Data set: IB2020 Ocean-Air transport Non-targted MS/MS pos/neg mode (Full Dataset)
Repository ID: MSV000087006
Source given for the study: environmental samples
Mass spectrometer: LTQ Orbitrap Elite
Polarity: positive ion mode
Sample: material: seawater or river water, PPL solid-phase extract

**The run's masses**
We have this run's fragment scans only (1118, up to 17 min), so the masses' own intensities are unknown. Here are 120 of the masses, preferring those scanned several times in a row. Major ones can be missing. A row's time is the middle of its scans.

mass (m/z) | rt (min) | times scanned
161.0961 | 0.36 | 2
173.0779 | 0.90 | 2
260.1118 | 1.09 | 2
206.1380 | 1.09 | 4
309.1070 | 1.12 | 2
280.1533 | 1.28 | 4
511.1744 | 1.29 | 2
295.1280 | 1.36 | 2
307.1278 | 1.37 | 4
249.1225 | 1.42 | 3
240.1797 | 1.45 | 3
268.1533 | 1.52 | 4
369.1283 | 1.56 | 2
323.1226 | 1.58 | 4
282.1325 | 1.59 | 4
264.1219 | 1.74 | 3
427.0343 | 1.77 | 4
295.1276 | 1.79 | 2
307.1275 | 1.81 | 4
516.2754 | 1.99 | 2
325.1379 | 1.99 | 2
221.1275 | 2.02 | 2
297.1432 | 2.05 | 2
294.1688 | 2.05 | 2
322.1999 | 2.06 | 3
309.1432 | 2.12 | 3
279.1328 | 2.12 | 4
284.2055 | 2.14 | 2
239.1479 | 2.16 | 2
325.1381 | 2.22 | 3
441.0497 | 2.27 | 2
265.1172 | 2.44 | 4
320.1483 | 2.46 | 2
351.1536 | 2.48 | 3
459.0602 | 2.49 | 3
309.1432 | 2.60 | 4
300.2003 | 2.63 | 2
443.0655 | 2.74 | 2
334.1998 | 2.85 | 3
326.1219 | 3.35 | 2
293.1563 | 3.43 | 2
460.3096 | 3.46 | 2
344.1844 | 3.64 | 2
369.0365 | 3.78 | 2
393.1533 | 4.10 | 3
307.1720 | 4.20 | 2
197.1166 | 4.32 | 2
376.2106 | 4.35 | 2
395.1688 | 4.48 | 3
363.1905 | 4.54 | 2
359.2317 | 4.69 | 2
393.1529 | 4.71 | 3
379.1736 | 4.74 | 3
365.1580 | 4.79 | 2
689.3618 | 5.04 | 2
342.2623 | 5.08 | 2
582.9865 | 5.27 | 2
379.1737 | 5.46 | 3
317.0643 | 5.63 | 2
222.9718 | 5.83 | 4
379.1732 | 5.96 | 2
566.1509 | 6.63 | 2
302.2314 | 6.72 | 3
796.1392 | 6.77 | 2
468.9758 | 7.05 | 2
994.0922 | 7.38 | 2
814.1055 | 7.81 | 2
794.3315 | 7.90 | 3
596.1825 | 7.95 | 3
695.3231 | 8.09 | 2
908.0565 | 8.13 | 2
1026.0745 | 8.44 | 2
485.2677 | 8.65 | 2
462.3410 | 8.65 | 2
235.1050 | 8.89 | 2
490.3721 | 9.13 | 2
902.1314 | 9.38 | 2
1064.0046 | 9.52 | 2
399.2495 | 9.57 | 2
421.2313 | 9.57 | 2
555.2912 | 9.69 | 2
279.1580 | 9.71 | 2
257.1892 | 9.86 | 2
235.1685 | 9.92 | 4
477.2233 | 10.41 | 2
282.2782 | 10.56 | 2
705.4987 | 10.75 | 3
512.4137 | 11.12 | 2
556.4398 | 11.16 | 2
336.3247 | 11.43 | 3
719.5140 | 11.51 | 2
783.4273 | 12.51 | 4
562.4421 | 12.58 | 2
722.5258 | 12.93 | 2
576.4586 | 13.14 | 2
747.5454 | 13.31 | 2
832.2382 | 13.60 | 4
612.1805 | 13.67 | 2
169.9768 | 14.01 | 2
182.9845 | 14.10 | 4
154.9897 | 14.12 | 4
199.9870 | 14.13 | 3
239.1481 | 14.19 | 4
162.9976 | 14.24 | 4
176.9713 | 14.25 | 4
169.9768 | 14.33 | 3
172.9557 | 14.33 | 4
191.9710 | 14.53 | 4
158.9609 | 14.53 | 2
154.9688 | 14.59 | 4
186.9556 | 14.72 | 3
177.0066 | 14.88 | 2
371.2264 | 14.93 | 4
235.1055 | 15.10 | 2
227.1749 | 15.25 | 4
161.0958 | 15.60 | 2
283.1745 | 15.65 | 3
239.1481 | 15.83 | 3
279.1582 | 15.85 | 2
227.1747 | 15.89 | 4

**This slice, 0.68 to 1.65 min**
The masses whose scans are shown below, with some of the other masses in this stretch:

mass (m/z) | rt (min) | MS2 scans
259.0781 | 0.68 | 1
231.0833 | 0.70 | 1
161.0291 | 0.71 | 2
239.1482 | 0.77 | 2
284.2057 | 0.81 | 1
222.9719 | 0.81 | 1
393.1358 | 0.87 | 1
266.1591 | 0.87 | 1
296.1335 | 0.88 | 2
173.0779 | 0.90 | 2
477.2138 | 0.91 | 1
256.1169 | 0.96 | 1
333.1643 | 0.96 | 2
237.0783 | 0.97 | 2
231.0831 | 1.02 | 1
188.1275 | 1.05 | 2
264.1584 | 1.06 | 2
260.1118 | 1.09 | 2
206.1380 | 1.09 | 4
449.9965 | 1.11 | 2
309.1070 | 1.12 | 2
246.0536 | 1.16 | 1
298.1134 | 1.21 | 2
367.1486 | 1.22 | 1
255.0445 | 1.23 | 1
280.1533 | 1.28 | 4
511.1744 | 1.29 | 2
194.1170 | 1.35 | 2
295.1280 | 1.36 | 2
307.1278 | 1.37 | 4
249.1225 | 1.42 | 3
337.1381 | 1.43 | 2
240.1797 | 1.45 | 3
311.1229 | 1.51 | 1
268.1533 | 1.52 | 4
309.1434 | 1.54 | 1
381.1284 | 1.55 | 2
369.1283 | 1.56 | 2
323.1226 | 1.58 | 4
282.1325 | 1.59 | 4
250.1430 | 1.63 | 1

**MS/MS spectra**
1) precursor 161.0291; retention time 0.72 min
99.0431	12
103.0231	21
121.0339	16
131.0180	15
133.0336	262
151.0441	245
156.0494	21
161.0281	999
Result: Probably not a sample metabolite as such: magnesium adduct ion, MgC4H9O5+. Estimated probability 0.55.

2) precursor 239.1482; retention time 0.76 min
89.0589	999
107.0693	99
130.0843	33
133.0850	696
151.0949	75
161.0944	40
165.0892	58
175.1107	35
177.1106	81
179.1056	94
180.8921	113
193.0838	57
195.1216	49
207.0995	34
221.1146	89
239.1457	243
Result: Tentatively pentaethylene glycol, OCCOCCOCCOCCOCCO (C10H22O6, [M+H]+). Estimated probability 0.59. Likely class: Organooxygen compounds.
Possible structures for C10H22O6 [M+H]+ (probability):
  pentaethylene glycol, OCCOCCOCCOCCOCCO (0.59)
  none of these (0.41)
Annotated peaks:
  89.0589 C4H9O2+
  107.0693 C4H11O3+
  133.0850 C6H13O3+
  151.0949 C6H15O4+ (loss of C4H8O2)
  177.1106 C8H17O4+ (loss of C2H6O2)
  195.1216 C8H19O5+ (loss of C2H4O)
  239.1457 precursor

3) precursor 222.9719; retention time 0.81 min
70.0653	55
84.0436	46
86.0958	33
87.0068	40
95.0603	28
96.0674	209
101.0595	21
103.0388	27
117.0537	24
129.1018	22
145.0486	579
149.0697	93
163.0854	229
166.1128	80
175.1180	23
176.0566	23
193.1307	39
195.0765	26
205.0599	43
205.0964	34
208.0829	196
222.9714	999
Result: No confident formula. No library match.

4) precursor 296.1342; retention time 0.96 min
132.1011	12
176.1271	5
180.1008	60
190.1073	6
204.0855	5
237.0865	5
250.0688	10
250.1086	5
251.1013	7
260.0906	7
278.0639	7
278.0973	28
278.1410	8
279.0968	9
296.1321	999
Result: Tentative composition C11H22NO8+. A better scan would help confirm this. Estimated probability 0.67.
Possible structures for C11H21NO8 [M+H]+ (probability):
  bis(2,3-dihydroxypropyl) (2S)-2-aminopentanedioate, NC(CCC(=O)OCC(O)CO)C(=O)OCC(O)CO (0.39)
  none of these (0.61)
Annotated peaks:
  132.1011 C6H14NO2+
  176.1271 C8H18NO3+
  180.1008 C10H14NO2+
  204.0855 C8H14NO5+ (loss of C3H8O3)
  296.1321 precursor

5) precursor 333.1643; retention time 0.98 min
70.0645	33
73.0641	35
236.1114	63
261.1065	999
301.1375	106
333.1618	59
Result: Likely formula C14H24N2O7 ([M+H]+, ion C14H25N2O7+). A better scan would help confirm this. Estimated probability 0.83.
Annotated peaks:
  236.1114 C9H18NO6+ (loss of C5H7NO)
  261.1065 C10H17N2O6+ (loss of C4H8O)
  301.1375 C13H21N2O6+ (loss of CH4O)
  333.1618 precursor

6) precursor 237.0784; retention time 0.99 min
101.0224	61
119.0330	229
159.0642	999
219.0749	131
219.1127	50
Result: Formula candidates: C9H17O5S+ 0.65. The first would be C9H16O5S as [M+H]+. Assuming C9H17O5S+: assigned ions: 159.0642 C7H11O4+, 119.0330 C4H7O4+, 101.0224 C4H5O3+. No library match.

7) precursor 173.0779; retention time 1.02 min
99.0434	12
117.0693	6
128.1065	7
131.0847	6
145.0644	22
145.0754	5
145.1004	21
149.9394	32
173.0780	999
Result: Reads as inorganic or metal-containing ion. A better scan would help confirm this. Estimated probability 0.78.

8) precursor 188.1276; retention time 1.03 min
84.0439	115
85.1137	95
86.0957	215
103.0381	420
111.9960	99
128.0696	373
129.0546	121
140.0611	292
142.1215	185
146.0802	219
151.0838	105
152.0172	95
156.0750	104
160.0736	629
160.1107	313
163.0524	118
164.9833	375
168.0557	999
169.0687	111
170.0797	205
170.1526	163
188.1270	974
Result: Tentative composition C9H18NO3+.

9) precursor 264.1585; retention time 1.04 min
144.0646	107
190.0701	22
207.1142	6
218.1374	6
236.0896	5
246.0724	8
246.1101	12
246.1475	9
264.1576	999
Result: Ion formula C15H22NO3+; adduct and structure open. A better scan would help confirm this. Estimated probability 0.91.
Annotated peaks:
  144.0646 C6H10NO3+
  246.1475 C15H20NO2+ (loss of H2O)
  264.1576 precursor

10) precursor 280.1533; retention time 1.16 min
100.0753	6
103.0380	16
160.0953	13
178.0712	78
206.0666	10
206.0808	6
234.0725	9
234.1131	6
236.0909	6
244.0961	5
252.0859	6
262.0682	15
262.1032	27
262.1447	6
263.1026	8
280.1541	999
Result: Small ions: 160.0953 C7H14NO3+, 103.0380 C4H7O3+, 100.0753 C5H10NO+. No confident formula. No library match.

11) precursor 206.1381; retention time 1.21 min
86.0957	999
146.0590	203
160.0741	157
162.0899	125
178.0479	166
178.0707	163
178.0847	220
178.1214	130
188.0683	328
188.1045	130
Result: Likely formula C9H19NO4 ([M+H]+, ion C9H20NO4+).

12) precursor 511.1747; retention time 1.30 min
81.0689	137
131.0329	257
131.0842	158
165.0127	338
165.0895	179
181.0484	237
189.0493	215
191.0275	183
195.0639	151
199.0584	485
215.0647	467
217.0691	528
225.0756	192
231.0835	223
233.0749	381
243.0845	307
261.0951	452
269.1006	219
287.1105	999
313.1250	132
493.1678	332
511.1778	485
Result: Small ions: 131.0842 C10H11+, 131.0329 C5H7O4+, 81.0689 C6H9+. No confident formula. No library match.

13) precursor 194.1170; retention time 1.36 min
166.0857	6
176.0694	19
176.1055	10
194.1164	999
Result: Tentative composition C11H16NO2+.

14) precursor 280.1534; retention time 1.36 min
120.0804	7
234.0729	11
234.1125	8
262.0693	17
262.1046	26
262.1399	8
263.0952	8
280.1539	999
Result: Ion formula C15H22NO4+; adduct and structure open. This ion alone may not settle the call.

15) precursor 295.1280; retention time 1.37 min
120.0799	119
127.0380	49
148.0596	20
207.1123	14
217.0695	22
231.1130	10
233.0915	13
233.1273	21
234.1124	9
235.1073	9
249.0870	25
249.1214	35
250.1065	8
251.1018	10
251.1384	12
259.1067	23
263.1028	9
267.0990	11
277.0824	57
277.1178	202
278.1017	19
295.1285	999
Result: Mass differences fit 2 H2O to 259.1067, CH2O2 to 249.1214. Small ions: 148.0596 C5H10NO4+, 127.0380 C6H7O3+, 120.0799 C8H10N+. Often a marker: 120.0799 (phenylalanine immonium); isomers are possible. No confident formula. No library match.

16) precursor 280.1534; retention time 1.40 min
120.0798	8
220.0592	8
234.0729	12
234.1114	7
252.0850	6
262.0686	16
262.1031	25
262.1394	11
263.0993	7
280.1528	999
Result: Ion formula C15H22NO4+; adduct and structure open. This ion alone may not settle the call.

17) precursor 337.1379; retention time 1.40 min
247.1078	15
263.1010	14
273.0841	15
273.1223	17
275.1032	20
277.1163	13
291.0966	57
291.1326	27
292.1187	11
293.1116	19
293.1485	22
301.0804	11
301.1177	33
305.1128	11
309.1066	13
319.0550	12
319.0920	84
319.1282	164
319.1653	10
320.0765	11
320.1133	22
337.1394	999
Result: Mass differences fit CH2O2 to 291.1326, CH2O2 + H2O to 273.1223. No confident formula. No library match.

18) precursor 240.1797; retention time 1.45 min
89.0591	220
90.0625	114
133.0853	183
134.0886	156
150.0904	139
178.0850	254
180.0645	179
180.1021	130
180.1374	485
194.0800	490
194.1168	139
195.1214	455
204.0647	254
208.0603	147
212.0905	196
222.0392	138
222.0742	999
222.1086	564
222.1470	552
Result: Ion formula C10H26NO5+; adduct and structure open. A better scan would help confirm this.

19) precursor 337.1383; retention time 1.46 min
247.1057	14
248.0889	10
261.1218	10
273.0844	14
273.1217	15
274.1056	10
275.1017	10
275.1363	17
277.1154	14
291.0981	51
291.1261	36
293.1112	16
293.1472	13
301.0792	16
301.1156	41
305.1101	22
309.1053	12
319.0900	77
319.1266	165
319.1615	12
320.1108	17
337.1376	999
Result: Tentative composition C16H21N2O6+. Estimated probability 0.85.
Annotated peaks:
  247.1057 C13H15N2O3+ (loss of C3H6O3)
  261.1218 C14H17N2O3+ (loss of C2H4O3)
  273.0844 C14H13N2O4+
  273.1217 C15H17N2O3+ (loss of CH2O2 + H2O)
  274.1056 C15H16NO4+ (loss of CH5NO2)
  275.1363 C15H19N2O3+ (loss of CH2O3)
  277.1154 C14H17N2O4+ (loss of C2H4O2)
  293.1112 C14H17N2O5+ (loss of C2H4O)
  293.1472 C15H21N2O4+ (loss of CO2)
  301.1156 C16H17N2O4+ (loss of 2 H2O)
  305.1101 C15H17N2O5+ (loss of CH4O)
  309.1053 C14H17N2O6+ (loss of C2H4)
  319.1266 C16H19N2O5+ (loss of H2O)
  320.1108 C16H18NO6+ (loss of NH3)
  337.1376 precursor

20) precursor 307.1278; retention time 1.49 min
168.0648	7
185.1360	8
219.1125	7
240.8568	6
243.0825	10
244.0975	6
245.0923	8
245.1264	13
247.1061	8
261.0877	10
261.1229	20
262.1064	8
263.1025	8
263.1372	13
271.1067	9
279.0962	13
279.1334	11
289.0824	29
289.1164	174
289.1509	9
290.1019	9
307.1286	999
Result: Mass differences fit H2O to 289.1164. Formula candidates: C15H19N2O5+ 0.95. The first would be C15H18N2O5 as [M+H]+. Assuming C15H19N2O5+: assigned ions: 289.1164 C15H17N2O4+, 279.0962 C13H15N2O5+, 271.1067 C15H15N2O3+, 263.1372 C14H19N2O3+, 262.1064 C14H16NO4+, 247.1061 C13H15N2O3+, 245.1264 C14H17N2O2+, 168.0648 C8H10NO3+. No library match.

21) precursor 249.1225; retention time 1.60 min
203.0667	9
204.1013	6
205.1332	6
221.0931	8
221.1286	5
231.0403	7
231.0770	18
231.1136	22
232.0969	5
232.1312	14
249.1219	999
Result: Ion formula C13H17N2O3+; adduct and structure open. A better scan would help confirm this.

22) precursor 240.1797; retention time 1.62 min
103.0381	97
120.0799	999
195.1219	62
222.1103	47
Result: Ion formula C10H26NO5+; adduct and structure open. Estimated probability 0.97. Likely class: Organooxygen compounds. A better scan would help confirm this.
Annotated peaks:
  103.0381 C4H7O3+
  195.1219 C8H19O5+ (loss of C2H7N)

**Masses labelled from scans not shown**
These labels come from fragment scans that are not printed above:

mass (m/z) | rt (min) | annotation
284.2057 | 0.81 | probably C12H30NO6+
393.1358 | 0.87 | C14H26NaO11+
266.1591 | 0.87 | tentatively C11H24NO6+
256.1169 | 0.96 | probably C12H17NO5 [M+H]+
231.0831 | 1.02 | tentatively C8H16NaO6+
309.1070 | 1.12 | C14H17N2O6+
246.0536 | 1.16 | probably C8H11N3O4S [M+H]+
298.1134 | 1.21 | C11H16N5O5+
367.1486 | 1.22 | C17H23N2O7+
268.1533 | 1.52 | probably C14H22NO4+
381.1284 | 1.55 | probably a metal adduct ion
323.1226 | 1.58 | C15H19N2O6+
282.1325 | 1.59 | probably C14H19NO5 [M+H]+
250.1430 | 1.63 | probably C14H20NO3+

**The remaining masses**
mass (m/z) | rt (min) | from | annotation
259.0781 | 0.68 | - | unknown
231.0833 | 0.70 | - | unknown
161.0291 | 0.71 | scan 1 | probably a magnesium adduct ion
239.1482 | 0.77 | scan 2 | tentatively pentaethylene glycol, C10H22O6 [M+H]+, usually a lab contaminant
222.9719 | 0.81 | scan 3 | unknown
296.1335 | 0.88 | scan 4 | tentatively C11H22NO8+
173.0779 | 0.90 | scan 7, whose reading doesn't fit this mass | unknown
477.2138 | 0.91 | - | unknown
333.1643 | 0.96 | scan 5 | probably C14H24N2O7 [M+H]+
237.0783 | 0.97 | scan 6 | unknown
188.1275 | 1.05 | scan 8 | tentatively C9H18NO3+
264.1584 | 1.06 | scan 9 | probably C15H22NO3+
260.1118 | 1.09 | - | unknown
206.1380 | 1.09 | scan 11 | probably C9H19NO4 [M+H]+
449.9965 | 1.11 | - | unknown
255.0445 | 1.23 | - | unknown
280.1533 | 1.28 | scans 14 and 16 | probably C15H22NO4+
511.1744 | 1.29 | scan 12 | unknown
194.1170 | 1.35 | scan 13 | tentatively C11H16NO2+
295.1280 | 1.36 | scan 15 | unknown
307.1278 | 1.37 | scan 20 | unknown
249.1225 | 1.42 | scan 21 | probably C13H17N2O3+
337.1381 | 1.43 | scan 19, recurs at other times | tentatively C16H21N2O6+ (perhaps background, or a peak's tail)
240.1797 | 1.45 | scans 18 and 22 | probably C10H26NO5+
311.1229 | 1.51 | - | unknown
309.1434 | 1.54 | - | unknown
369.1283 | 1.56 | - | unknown